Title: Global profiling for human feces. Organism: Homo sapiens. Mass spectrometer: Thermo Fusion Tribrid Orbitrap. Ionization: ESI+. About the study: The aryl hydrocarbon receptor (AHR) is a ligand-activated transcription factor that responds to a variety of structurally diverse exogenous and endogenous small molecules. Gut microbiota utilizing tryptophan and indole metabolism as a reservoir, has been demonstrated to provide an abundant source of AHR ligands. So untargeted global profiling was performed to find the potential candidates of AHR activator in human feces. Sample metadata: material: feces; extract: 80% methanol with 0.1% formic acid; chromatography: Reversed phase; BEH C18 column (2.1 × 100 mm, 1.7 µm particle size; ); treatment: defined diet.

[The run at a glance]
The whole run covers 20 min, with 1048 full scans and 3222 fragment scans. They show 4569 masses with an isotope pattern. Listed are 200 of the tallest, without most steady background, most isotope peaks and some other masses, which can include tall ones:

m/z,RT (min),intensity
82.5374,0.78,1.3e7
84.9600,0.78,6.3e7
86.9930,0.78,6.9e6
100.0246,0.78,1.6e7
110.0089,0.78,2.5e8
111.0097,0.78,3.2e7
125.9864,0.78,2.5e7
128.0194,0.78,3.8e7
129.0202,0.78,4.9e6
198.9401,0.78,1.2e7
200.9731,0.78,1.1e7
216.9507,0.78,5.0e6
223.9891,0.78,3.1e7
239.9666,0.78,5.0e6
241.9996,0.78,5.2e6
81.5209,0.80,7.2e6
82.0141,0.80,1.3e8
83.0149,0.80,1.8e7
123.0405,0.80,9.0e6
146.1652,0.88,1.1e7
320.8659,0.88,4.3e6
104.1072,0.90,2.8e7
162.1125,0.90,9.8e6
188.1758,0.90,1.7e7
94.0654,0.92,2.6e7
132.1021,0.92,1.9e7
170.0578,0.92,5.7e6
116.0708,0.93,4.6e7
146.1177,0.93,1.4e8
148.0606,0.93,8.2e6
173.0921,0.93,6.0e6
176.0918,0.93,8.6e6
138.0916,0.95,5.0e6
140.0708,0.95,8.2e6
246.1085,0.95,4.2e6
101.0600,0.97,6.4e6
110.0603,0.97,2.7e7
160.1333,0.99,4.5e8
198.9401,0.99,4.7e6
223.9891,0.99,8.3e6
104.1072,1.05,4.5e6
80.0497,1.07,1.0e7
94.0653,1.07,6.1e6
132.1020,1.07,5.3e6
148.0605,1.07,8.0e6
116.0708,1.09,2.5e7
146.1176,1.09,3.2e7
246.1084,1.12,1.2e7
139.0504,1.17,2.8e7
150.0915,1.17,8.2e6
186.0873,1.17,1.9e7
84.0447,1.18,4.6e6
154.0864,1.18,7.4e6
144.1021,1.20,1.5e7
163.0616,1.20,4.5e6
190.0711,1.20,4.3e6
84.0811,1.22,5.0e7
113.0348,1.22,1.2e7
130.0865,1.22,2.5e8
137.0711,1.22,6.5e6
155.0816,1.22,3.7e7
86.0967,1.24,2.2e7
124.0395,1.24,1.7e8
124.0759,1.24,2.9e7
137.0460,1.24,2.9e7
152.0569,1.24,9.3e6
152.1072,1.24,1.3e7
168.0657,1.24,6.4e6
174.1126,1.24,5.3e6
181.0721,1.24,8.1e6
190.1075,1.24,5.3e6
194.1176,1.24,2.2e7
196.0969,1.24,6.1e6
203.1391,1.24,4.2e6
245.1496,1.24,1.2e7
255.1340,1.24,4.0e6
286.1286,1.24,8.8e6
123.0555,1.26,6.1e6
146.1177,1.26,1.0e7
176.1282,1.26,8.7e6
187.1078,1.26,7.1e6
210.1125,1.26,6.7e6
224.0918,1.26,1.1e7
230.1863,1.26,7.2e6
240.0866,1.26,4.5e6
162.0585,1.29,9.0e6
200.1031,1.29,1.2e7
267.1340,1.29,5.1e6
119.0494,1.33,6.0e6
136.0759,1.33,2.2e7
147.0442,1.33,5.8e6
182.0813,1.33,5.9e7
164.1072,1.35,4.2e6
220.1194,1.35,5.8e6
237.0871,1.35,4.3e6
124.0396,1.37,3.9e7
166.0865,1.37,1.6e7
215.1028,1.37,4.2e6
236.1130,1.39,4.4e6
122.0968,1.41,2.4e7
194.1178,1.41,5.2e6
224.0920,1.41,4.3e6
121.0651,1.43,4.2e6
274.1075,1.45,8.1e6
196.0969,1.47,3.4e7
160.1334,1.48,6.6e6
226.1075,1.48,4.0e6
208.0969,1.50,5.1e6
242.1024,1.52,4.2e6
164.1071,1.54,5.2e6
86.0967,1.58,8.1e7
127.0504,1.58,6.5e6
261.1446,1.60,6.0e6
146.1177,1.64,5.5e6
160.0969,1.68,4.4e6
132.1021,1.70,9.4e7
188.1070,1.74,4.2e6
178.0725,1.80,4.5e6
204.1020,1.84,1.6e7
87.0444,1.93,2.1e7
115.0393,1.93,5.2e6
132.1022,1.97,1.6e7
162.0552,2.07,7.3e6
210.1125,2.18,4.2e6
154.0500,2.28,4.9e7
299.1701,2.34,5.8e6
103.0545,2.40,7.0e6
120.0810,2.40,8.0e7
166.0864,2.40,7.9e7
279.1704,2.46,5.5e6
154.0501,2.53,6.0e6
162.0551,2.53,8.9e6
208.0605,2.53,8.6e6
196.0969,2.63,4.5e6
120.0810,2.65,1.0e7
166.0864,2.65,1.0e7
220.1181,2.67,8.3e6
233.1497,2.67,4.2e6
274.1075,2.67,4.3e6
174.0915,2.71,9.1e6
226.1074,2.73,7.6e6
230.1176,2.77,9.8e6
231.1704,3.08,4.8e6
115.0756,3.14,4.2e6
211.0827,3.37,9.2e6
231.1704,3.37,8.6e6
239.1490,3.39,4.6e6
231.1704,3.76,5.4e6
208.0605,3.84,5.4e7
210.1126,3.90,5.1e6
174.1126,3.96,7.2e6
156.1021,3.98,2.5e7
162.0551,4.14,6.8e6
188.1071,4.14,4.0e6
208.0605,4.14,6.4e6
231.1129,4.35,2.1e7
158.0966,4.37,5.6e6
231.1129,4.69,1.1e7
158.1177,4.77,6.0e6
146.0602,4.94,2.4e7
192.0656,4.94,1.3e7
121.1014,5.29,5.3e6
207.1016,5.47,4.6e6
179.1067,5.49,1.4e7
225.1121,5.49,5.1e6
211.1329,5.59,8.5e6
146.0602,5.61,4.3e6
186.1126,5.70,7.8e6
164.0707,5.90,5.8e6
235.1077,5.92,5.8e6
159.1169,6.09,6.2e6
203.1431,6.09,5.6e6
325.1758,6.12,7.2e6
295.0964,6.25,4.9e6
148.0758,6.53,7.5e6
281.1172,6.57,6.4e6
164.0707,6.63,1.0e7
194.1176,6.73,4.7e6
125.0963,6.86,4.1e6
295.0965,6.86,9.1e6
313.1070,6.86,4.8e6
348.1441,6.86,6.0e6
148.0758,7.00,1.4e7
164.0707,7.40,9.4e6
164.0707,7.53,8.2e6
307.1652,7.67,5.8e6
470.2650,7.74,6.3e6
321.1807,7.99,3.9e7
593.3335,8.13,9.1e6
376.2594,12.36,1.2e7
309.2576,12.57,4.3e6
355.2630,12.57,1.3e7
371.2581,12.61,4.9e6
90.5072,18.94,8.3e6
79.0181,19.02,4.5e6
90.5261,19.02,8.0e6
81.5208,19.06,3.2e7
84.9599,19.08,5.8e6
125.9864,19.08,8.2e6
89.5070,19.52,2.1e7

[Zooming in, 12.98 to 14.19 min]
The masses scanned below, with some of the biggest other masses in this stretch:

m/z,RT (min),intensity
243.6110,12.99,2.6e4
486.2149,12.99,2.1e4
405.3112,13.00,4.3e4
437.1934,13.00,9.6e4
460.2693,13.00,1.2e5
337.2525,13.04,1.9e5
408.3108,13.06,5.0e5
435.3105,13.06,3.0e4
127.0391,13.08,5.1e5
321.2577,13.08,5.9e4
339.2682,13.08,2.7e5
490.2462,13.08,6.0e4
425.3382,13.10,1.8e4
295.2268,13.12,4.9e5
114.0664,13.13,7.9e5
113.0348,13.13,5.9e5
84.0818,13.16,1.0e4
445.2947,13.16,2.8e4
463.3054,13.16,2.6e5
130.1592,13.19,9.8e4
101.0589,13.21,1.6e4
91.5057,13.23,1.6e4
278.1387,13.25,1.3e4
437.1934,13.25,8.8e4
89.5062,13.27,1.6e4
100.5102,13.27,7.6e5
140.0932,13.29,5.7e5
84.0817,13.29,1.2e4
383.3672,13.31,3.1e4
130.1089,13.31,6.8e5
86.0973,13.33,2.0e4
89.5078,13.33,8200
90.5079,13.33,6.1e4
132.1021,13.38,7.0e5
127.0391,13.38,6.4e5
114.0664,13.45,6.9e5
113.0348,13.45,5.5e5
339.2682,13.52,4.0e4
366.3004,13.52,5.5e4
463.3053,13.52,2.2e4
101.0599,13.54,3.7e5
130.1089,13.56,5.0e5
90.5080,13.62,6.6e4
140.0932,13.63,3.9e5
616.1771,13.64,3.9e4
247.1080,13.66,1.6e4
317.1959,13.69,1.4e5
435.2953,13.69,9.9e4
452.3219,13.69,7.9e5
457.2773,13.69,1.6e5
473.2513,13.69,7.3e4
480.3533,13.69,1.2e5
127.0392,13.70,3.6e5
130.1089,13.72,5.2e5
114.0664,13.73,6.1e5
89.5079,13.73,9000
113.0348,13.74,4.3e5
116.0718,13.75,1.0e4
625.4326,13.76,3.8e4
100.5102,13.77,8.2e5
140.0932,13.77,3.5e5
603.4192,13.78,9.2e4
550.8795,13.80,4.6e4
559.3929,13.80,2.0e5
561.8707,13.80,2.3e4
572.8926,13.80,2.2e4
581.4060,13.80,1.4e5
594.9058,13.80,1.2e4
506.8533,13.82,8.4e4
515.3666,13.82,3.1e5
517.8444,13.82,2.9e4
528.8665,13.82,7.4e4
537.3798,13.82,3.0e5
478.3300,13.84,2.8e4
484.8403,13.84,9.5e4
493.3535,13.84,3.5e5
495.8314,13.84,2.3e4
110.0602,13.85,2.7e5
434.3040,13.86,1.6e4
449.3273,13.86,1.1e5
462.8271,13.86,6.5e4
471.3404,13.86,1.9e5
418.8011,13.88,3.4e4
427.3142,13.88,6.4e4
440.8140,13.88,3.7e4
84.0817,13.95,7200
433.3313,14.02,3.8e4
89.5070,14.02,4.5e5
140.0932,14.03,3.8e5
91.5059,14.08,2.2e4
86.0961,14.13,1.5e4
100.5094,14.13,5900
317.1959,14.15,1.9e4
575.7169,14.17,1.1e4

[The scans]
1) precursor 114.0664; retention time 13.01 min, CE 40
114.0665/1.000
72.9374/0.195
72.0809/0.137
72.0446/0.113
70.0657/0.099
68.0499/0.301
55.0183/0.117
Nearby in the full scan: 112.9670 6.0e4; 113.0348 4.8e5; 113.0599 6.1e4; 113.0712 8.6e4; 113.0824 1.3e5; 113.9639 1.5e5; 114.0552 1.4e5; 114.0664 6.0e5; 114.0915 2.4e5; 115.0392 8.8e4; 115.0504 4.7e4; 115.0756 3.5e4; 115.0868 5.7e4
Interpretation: Likely formula C4H7N3O ([M+H]+, ion C4H8N3O+).

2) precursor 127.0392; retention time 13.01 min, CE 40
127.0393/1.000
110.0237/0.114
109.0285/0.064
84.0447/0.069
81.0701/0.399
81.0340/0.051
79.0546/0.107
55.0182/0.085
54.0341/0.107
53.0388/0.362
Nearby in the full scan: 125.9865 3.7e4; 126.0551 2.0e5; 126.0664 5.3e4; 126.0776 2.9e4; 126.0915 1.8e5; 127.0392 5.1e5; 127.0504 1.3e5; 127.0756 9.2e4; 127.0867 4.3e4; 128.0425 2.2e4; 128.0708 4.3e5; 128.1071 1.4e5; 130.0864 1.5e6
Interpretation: Composition C6H7O3+; not identified further.

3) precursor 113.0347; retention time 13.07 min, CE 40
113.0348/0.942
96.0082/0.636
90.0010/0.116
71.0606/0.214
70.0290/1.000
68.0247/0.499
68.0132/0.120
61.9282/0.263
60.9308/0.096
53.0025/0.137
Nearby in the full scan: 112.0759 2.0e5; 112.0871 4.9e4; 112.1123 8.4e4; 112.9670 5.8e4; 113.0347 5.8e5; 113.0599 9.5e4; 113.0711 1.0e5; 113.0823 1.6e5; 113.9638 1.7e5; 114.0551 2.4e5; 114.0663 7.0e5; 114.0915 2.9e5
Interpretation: Tentatively Uracil, O=c1cc[nH]c(=O)[nH]1 (C4H4N2O2, [M+H]+). (p = 0.51).
Ranked candidates for C4H4N2O2 [M+H]+: Uracil, O=c1cc[nH]c(=O)[nH]1, p=51%; 4-iminooxazin-3-one, N=c1cco[nH]c1=O, p=6%; none of these, p=43%
Assigned peaks: 113.0348 C4H5N2O2+ (precursor); 96.0082 C4H2NO2+ (loss of NH3); 70.0290 C3H4NO+ (loss of HNCO); 68.0132 C3H2NO+ (loss of CH3NO); 53.0025 C3HO+ (loss of CH4N2O)

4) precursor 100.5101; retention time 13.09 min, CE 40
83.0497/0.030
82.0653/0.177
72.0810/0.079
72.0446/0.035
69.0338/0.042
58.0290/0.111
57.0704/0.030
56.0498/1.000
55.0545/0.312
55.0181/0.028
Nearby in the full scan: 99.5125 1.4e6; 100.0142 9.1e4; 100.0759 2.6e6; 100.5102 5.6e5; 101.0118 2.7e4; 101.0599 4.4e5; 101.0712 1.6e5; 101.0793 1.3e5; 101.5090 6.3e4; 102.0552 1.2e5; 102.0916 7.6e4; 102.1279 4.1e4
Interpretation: No confident match or formula. The spectrum may be mixed.

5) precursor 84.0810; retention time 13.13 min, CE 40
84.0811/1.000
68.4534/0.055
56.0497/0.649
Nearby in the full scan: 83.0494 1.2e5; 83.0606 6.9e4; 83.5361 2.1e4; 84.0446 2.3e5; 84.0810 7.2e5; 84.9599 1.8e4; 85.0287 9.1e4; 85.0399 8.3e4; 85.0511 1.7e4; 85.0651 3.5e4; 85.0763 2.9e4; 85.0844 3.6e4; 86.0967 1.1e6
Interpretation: Composition C5H10N+; not identified further. A better scan would help confirm this. (p = 0.98).
Ranked candidates for C5H9N [M+H]+: Pentanenitrile, CCCCC#N, p=11%; 2-Methylbutyronitrile, CCC(C)C#N, p=6%; none of these, p=83%
Assigned peaks: 84.0811 C5H10N+ (precursor); 56.0497 C3H6N+ (loss of C2H4)

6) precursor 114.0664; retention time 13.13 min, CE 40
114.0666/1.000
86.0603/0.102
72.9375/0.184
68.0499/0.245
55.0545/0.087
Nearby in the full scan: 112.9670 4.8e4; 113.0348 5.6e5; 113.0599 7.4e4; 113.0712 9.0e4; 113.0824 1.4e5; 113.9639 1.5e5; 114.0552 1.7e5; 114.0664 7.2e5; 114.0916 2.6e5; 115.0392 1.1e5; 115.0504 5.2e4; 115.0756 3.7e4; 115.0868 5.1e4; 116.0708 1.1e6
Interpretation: Likely formula C4H7N3O ([M+H]+, ion C4H8N3O+).

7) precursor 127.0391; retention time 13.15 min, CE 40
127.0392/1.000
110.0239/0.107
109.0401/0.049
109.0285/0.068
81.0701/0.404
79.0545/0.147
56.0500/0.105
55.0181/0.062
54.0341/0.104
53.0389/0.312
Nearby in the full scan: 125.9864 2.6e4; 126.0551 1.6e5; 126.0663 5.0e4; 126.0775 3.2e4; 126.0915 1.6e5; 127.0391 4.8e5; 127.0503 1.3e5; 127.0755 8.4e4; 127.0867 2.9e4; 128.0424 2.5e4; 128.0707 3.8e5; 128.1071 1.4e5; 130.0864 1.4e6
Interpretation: Composition C6H7O3+; not identified further.

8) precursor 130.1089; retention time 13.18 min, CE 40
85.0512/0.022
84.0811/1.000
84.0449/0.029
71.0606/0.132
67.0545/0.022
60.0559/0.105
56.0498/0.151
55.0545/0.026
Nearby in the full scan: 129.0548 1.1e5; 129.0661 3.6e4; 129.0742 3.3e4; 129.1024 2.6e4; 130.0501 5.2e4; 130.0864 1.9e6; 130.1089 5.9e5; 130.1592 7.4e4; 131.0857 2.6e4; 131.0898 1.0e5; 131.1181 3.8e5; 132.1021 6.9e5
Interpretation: Likely formula C4H11N5 ([M+H]+, ion C4H12N5+). Some main peaks are unassigned, so the spectrum may be mixed. The spectrum may be mixed.

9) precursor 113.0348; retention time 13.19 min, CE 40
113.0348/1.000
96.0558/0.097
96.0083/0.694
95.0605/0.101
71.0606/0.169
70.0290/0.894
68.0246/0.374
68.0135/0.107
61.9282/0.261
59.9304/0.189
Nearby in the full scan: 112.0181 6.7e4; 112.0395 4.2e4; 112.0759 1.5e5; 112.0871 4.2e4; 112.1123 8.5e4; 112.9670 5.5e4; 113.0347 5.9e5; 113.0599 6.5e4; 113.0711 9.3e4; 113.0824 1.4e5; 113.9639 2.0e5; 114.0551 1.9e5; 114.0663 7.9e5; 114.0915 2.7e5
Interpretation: Tentatively Uracil, O=c1cc[nH]c(=O)[nH]1 (C4H4N2O2, [M+H]+). (p = 0.51).
Ranked candidates for C4H4N2O2 [M+H]+: Uracil, O=c1cc[nH]c(=O)[nH]1, p=51%; 4-iminooxazin-3-one, N=c1cco[nH]c1=O, p=6%; none of these, p=43%
Assigned peaks: 113.0348 C4H5N2O2+ (precursor); 96.0083 C4H2NO2+ (loss of NH3); 70.0290 C3H4NO+ (loss of HNCO); 68.0135 C3H2NO+ (loss of CH3NO)

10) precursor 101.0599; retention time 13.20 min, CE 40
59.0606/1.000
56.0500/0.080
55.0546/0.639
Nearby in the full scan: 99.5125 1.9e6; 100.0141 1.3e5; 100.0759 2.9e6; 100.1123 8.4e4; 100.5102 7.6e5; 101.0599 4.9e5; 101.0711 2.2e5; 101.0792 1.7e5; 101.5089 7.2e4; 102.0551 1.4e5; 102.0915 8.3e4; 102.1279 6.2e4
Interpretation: Likely formula C5H8O2 ([M+H]+, ion C5H9O2+). Some main peaks are unassigned, so the spectrum may be mixed. The spectrum may be mixed.

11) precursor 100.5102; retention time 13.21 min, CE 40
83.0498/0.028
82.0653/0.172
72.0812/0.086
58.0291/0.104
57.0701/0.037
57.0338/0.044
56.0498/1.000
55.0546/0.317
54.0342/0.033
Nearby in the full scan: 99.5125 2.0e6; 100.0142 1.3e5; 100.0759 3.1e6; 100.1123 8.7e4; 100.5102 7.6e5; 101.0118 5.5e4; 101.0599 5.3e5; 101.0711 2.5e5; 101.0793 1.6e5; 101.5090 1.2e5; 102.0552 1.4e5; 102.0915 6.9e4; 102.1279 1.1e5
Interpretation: No confident match or formula. The spectrum may be mixed.

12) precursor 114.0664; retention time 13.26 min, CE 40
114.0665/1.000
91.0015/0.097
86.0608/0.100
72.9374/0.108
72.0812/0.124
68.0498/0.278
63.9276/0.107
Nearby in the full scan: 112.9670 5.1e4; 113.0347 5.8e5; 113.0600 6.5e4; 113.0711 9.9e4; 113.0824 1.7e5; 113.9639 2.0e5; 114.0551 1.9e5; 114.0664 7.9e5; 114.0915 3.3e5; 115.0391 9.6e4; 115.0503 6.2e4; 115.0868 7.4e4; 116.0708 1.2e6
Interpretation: Likely formula C4H7N3O ([M+H]+, ion C4H8N3O+).

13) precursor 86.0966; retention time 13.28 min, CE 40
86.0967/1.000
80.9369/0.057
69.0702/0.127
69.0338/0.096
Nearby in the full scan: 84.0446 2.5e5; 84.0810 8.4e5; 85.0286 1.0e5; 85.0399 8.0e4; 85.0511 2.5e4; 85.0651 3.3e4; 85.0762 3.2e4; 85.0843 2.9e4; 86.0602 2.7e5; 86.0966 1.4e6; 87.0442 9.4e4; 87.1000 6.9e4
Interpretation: Composition C5H12N+; not identified further.

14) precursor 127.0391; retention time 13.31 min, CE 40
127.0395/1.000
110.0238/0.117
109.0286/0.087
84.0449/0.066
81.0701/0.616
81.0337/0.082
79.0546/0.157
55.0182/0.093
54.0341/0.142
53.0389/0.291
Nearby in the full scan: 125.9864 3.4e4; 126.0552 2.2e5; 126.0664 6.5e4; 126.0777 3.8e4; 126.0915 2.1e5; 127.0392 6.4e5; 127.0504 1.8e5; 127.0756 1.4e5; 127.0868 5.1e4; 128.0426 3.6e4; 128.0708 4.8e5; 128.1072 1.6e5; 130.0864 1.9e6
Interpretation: Composition C6H7O3+; not identified further.

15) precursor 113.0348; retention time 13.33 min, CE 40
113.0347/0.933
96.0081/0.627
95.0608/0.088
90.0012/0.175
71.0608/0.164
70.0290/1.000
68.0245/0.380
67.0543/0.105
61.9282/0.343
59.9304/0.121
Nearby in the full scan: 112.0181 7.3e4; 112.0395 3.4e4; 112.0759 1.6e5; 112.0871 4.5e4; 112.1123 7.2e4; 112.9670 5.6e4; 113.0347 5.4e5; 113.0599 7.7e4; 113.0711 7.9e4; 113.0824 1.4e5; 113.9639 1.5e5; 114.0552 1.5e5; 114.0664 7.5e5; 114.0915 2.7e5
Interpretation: Tentatively Uracil, O=c1cc[nH]c(=O)[nH]1 (C4H4N2O2, [M+H]+). (p = 0.51).
Ranked candidates for C4H4N2O2 [M+H]+: Uracil, O=c1cc[nH]c(=O)[nH]1, p=51%; 4-iminooxazin-3-one, N=c1cco[nH]c1=O, p=6%; none of these, p=43%
Assigned peaks: 113.0347 C4H5N2O2+ (precursor); 96.0081 C4H2NO2+ (loss of NH3); 70.0290 C3H4NO+ (loss of HNCO)

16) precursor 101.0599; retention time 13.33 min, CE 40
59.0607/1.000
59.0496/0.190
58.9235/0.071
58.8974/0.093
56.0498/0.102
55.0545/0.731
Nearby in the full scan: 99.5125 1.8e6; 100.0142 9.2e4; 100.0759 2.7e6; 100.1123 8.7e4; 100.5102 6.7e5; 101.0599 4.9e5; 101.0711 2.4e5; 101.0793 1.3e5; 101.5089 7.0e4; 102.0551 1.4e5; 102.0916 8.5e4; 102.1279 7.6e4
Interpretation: Composition C5H9O2+; not identified further. A better scan would help confirm this. The spectrum may be mixed.

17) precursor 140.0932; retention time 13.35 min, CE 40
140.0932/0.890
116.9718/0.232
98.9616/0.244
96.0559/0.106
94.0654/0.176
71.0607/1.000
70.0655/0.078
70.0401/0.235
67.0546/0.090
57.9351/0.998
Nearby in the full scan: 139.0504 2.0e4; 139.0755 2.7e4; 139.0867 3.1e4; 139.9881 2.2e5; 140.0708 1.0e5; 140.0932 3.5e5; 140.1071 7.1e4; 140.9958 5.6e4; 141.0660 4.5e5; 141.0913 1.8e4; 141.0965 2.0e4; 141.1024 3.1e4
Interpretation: Likely formula C5H9N5 ([M+H]+, ion C5H10N5+). The spectrum may be mixed.

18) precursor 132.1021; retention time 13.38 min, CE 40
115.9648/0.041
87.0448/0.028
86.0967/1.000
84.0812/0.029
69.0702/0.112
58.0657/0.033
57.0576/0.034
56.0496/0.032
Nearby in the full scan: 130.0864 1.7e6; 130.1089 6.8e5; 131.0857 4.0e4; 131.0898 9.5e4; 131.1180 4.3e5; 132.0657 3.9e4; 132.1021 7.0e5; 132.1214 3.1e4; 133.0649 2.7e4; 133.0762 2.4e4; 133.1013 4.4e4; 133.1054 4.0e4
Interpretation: [M+H]+ of C6H13NO2; a weak lead is Isoleucine, CCC(C)C(N)C(=O)O or something close to it. (p = 0.52). Class: Carboxylic acids and derivatives.
Ranked candidates for C6H13NO2 [M+H]+: Isoleucine, CCC(C)C(N)C(=O)O, p=26%; Leucine, CC(C)CC(N)C(=O)O, p=9%; Norleucine, CCCCC(N)C(=O)O, p=3%; none of these, p=62%
Assigned peaks: 86.0967 C5H12N+ (loss of CH2O2); 69.0702 C5H9+ (loss of CH5NO2)

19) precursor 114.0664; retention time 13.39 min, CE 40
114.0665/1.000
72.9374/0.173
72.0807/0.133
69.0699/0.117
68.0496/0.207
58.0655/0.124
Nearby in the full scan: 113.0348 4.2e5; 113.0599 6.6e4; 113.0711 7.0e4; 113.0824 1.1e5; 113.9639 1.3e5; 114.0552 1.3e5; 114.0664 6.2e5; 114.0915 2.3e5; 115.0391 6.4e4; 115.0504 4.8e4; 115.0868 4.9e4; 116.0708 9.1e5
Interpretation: Likely formula C4H7N3O ([M+H]+, ion C4H8N3O+).

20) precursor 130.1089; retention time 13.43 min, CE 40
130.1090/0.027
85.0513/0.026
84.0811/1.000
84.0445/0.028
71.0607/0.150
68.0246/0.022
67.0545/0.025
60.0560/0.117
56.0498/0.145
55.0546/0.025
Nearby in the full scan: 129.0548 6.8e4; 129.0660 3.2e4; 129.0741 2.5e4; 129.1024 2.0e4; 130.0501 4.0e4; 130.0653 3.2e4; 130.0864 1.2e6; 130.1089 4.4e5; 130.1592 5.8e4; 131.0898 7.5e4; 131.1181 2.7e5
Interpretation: Likely formula C4H11N5 ([M+H]+, ion C4H12N5+). Some main peaks are unassigned, so the spectrum may be mixed. The spectrum may be mixed.

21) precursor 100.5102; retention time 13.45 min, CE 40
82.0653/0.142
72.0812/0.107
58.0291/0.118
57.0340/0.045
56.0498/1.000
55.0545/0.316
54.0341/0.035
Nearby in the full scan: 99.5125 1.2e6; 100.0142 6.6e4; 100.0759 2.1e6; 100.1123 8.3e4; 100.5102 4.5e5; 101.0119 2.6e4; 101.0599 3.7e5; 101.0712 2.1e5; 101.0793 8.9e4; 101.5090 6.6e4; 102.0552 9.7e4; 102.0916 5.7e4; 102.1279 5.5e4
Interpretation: No confident match or formula. The spectrum may be mixed.

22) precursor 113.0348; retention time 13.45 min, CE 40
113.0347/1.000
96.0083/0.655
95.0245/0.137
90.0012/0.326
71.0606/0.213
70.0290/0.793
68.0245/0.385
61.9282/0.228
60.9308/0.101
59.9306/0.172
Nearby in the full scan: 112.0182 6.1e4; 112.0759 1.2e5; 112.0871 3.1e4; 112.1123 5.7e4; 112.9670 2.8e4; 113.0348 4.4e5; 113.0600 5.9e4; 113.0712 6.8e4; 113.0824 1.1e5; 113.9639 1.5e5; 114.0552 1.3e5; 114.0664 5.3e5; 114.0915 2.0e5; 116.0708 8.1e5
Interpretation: Tentatively Uracil, O=c1cc[nH]c(=O)[nH]1 (C4H4N2O2, [M+H]+). (p = 0.52).
Ranked candidates for C4H4N2O2 [M+H]+: Uracil, O=c1cc[nH]c(=O)[nH]1, p=52%; 4-iminooxazin-3-one, N=c1cco[nH]c1=O, p=6%; none of these, p=42%
Assigned peaks: 113.0347 C4H5N2O2+ (precursor); 96.0083 C4H2NO2+ (loss of NH3); 95.0245 C4H3N2O+ (loss of H2O); 70.0290 C3H4NO+ (loss of HNCO)

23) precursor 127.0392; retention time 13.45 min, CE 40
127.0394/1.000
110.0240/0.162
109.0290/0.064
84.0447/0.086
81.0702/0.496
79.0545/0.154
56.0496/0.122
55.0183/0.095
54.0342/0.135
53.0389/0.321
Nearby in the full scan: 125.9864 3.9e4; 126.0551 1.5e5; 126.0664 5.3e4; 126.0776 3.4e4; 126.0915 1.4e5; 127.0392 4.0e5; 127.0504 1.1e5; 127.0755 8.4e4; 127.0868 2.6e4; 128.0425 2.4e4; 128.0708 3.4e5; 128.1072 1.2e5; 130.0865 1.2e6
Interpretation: Composition C6H7O3+; not identified further.

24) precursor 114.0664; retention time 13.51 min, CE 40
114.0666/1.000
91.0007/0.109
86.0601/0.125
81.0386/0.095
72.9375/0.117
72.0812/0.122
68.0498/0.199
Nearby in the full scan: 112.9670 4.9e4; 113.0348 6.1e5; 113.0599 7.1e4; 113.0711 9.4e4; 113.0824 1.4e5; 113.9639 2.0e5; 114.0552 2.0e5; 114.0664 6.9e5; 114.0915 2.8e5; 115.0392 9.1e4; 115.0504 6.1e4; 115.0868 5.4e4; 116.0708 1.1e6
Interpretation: Likely formula C4H7N3O ([M+H]+, ion C4H8N3O+). The spectrum may be mixed.

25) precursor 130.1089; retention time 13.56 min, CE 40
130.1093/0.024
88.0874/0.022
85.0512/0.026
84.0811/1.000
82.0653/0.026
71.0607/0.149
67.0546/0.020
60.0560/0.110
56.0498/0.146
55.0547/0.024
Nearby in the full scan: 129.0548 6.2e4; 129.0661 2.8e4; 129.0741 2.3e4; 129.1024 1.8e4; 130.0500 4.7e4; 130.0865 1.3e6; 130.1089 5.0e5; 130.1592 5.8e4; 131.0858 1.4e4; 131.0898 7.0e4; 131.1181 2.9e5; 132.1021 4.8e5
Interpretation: Likely formula C4H11N5 ([M+H]+, ion C4H12N5+). Some main peaks are unassigned, so the spectrum may be mixed. The spectrum may be mixed.

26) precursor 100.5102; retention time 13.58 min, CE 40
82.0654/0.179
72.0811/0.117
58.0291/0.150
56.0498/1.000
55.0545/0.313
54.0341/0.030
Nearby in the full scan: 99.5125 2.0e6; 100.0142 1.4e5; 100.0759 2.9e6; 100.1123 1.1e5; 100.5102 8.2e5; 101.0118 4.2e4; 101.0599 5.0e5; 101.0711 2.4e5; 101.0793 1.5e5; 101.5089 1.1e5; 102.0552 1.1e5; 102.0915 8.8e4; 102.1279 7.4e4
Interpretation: Unknown. The spectrum may be mixed.

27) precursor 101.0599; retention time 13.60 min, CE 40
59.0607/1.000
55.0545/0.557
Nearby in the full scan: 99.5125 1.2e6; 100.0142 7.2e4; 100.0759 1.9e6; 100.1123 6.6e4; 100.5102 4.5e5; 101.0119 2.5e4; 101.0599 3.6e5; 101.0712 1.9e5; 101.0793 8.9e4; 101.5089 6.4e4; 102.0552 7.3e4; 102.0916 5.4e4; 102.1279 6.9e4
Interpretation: Likely formula C5H8O2 ([M+H]+, ion C5H9O2+). Some main peaks are unassigned, so the spectrum may be mixed. The spectrum may be mixed.

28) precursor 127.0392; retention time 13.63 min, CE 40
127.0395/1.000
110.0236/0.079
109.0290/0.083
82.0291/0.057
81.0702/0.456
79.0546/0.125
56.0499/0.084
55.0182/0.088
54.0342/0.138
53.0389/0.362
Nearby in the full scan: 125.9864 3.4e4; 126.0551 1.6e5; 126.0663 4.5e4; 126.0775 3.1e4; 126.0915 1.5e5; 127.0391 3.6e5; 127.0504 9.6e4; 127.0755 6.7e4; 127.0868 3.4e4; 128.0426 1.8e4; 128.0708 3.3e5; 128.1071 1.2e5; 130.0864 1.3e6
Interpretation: Composition C6H7O3+; not identified further.

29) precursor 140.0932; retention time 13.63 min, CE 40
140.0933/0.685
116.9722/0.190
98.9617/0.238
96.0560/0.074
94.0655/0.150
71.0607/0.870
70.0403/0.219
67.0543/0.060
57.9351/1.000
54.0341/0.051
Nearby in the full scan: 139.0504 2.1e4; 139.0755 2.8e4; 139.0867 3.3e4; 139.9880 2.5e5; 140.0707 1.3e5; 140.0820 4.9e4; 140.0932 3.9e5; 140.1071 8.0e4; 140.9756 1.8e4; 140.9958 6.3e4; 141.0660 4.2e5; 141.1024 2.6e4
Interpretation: Likely formula C5H9N5 ([M+H]+, ion C5H10N5+). The spectrum may be mixed.

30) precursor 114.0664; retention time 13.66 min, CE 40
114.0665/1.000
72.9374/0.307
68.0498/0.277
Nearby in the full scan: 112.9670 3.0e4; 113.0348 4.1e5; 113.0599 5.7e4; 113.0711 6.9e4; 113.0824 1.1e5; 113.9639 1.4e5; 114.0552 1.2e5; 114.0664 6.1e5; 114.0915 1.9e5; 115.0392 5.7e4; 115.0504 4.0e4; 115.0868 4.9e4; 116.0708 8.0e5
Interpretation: Composition C4H8N3O+; not identified further. A better scan would help confirm this.

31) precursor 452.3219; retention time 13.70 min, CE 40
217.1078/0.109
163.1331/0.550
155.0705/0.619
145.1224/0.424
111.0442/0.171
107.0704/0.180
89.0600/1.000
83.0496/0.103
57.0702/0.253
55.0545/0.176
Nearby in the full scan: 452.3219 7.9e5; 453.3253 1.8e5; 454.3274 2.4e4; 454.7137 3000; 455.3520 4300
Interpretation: [M+NH4]+ of C22H42O8, probably Bis[2-(2-butoxyethoxy)ethyl] hexandioate, CCCCOCCOCCOC(=O)CCCCC(=O)OCCOCCOCCCC. (p = 0.70).
Ranked candidates for C22H42O8 [M+NH4]+: Bis[2-(2-butoxyethoxy)ethyl] hexandioate, CCCCOCCOCCOC(=O)CCCCC(=O)OCCOCCOCCCC, p=70%; bis[2-(2-butoxyethoxy)ethyl] 2-propylpropanedioate, CCCCOCCOCCOC(=O)C(CCC)C(=O)OCCOCCOCCCC, p=3%; none of these, p=27%
Assigned peaks: 217.1078 C10H17O5+; 163.1331 C8H19O3+; 155.0705 C8H11O3+; 145.1224 C8H17O2+; 111.0442 C6H7O2+; 107.0704 C4H11O3+; 89.0600 C4H9O2+; 83.0496 C5H7O+; 57.0702 C4H9+; 55.0545 C4H7+

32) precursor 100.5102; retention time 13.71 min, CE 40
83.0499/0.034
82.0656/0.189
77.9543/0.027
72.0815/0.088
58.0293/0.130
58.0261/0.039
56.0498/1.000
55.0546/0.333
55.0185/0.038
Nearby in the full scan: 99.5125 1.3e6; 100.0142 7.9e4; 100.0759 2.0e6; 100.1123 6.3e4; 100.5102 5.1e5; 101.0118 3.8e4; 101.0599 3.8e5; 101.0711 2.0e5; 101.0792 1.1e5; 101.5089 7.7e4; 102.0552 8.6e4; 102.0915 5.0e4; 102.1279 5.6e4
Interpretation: No confident match or formula. The spectrum may be mixed.

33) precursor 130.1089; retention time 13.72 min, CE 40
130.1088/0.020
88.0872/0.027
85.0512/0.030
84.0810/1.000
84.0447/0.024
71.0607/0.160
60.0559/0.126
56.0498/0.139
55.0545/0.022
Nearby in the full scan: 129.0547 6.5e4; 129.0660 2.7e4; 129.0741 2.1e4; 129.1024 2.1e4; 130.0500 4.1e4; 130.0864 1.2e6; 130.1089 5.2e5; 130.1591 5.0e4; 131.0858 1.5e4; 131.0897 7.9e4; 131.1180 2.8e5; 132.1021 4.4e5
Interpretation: Likely formula C4H11N5 ([M+H]+, ion C4H12N5+). Some main peaks are unassigned, so the spectrum may be mixed. The spectrum may be mixed.

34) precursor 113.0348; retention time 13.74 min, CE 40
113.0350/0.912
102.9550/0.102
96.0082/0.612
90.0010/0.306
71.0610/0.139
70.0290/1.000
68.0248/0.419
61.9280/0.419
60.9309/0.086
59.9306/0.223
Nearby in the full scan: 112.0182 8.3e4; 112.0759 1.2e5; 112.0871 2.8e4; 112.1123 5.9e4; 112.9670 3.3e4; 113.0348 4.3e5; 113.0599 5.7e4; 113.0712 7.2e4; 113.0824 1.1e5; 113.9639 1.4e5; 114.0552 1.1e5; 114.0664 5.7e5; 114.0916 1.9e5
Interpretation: Tentatively Uracil, O=c1cc[nH]c(=O)[nH]1 (C4H4N2O2, [M+H]+). (p = 0.52).
Ranked candidates for C4H4N2O2 [M+H]+: Uracil, O=c1cc[nH]c(=O)[nH]1, p=52%; 4-iminooxazin-3-one, N=c1cco[nH]c1=O, p=6%; none of these, p=42%
Assigned peaks: 113.0350 C4H5N2O2+ (precursor); 96.0082 C4H2NO2+ (loss of NH3); 70.0290 C3H4NO+ (loss of HNCO)

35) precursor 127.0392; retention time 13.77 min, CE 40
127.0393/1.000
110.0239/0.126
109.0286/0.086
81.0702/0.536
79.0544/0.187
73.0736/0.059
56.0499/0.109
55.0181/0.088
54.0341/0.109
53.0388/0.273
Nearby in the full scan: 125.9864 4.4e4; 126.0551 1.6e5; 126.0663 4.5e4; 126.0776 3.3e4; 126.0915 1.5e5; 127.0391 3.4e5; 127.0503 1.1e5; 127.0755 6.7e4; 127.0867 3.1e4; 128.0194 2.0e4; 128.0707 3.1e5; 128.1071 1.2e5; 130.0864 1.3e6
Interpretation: Composition C6H7O3+; not identified further.

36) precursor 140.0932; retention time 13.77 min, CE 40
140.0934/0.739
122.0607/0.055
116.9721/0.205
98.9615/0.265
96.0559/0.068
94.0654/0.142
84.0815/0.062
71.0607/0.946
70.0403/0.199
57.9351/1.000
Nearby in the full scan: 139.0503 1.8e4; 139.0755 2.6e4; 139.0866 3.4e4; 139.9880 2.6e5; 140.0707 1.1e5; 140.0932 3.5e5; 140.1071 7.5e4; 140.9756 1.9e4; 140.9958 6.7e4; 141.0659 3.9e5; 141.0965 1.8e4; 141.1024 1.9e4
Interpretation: Likely formula C5H9N5 ([M+H]+, ion C5H10N5+). The spectrum may be mixed.

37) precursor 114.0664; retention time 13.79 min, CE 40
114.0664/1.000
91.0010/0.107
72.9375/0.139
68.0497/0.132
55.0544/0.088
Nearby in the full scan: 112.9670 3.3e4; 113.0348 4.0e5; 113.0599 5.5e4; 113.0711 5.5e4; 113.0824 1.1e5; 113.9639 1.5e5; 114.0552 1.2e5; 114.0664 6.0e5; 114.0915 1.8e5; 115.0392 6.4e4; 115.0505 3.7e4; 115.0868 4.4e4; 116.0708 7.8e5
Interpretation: Likely formula C4H7N3O ([M+H]+, ion C4H8N3O+).

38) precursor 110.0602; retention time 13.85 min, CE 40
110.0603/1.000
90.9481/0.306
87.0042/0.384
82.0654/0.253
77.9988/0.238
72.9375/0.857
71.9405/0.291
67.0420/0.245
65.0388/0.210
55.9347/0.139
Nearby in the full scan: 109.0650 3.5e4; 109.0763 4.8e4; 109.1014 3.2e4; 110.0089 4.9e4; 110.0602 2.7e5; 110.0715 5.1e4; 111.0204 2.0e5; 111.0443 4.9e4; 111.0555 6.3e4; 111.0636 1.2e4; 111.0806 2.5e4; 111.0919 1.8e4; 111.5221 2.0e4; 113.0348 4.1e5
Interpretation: Ion formula probably C6H8NO+. Some main peaks are unassigned, so the spectrum may be mixed.

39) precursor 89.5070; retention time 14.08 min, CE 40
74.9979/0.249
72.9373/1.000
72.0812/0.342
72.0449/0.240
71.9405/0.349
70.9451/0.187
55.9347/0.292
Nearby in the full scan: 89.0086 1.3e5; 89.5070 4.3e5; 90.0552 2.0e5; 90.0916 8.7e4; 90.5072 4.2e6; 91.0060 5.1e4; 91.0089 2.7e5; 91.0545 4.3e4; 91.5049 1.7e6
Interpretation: No confident match or formula.

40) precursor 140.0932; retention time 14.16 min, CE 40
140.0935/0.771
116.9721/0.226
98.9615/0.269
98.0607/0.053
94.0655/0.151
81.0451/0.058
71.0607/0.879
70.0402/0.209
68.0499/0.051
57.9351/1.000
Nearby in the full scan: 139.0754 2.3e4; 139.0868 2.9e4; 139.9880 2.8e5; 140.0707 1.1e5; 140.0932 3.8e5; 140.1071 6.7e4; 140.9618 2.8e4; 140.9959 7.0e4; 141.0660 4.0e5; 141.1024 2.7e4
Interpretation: Likely formula C5H9N5 ([M+H]+, ion C5H10N5+). The spectrum may be mixed.

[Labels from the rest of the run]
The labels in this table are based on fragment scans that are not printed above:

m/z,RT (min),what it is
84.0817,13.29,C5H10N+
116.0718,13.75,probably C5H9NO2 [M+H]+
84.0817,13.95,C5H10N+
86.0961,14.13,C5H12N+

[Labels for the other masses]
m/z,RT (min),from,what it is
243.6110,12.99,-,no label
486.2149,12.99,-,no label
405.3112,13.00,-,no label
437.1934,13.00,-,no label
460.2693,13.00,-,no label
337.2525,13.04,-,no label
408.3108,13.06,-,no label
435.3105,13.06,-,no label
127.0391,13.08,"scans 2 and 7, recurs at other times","probably C6H7O3+ (perhaps background, or a peak's tail)"
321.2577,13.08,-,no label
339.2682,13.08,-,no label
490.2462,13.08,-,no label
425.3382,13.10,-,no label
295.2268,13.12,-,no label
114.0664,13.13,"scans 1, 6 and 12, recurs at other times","probably C4H7N3O [M+H]+ (perhaps background, or a peak's tail)"
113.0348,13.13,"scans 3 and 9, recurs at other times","tentatively Uracil, C4H4N2O2 [M+H]+ (perhaps background, or a peak's tail)"
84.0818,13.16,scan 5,probably C5H10N+
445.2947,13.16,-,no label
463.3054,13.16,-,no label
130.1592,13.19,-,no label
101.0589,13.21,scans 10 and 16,probably C5H8O2 [M+H]+ (the spectrum may be mixed)
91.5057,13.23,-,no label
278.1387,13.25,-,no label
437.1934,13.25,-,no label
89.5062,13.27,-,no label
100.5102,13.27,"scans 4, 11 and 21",no label
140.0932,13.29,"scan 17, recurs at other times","probably C5H9N5 [M+H]+ (the spectrum may be mixed) (perhaps background, or a peak's tail)"
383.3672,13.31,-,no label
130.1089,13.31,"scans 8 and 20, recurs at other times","probably C4H11N5 [M+H]+ (the spectrum may be mixed) (perhaps background, or a peak's tail)"
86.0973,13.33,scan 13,probably C5H12N+
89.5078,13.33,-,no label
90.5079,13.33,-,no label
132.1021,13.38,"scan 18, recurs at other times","tentatively Isoleucine or an isomer, C6H13NO2 [M+H]+ (perhaps background, or a peak's tail)"
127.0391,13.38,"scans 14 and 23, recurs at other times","probably C6H7O3+ (perhaps background, or a peak's tail)"
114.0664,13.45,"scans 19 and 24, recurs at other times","probably C4H7N3O [M+H]+ (perhaps background, or a peak's tail)"
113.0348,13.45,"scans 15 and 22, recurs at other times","tentatively Uracil, C4H4N2O2 [M+H]+ (perhaps background, or a peak's tail)"
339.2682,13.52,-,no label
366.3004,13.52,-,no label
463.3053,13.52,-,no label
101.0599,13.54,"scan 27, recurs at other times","probably C5H8O2 [M+H]+ (the spectrum may be mixed) (perhaps background, or a peak's tail)"
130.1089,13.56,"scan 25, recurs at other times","probably C4H11N5 [M+H]+ (the spectrum may be mixed) (perhaps background, or a peak's tail)"
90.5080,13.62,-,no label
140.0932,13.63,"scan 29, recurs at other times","probably C5H9N5 [M+H]+ (the spectrum may be mixed) (perhaps background, or a peak's tail)"
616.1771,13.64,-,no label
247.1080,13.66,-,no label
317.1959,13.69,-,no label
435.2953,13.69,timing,"probably [M+H]+ of the molecule that gives 452.3219 (likely Bis[2-(2-butoxyethoxy)ethyl] hexandioate), usually a lab contaminant"
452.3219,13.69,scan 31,"likely Bis[2-(2-butoxyethoxy)ethyl] hexandioate, C22H42O8 [M+NH4]+, usually a lab contaminant"
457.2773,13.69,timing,"probably [M+Na]+ of the molecule that gives 452.3219 (likely Bis[2-(2-butoxyethoxy)ethyl] hexandioate), usually a lab contaminant"
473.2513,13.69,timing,"probably [M+K]+ of the molecule that gives 452.3219 (likely Bis[2-(2-butoxyethoxy)ethyl] hexandioate), usually a lab contaminant"
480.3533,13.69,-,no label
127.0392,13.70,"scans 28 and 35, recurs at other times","probably C6H7O3+ (perhaps background, or a peak's tail)"
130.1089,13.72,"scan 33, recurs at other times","probably C4H11N5 [M+H]+ (the spectrum may be mixed) (perhaps background, or a peak's tail)"
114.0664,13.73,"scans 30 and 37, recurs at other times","probably C4H7N3O [M+H]+ (perhaps background, or a peak's tail)"
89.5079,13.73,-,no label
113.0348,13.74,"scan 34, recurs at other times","tentatively Uracil, C4H4N2O2 [M+H]+ (perhaps background, or a peak's tail)"
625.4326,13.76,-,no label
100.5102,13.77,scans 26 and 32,no label
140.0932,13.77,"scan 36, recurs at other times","probably C5H9N5 [M+H]+ (the spectrum may be mixed) (perhaps background, or a peak's tail)"
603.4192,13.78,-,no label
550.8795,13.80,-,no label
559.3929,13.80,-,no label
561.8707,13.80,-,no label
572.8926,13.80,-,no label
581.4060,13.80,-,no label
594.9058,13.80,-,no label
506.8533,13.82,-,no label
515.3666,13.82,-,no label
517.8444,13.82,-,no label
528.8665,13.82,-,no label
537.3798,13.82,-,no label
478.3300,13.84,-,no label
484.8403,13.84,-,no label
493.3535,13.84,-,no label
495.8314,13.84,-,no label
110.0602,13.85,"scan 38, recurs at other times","tentatively C6H8NO+ (the spectrum may be mixed) (perhaps background, or a peak's tail)"
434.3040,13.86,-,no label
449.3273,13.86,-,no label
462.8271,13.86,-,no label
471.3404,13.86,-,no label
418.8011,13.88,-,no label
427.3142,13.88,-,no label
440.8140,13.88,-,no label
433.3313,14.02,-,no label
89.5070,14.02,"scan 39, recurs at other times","no label (perhaps background, or a peak's tail)"
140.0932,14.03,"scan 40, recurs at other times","probably C5H9N5 [M+H]+ (the spectrum may be mixed) (perhaps background, or a peak's tail)"
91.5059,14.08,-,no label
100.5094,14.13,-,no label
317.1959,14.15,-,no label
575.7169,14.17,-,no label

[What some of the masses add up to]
- At 13.69 min, 4 masses probably come from one molecule, likely Bis[2-(2-butoxyethoxy)ethyl] hexandioate (C22H42O8), usually a lab contaminant: 452.3219 [M+NH4]+, 435.2953 [M+H]+, 457.2773 [M+Na]+ and 473.2513 [M+K]+.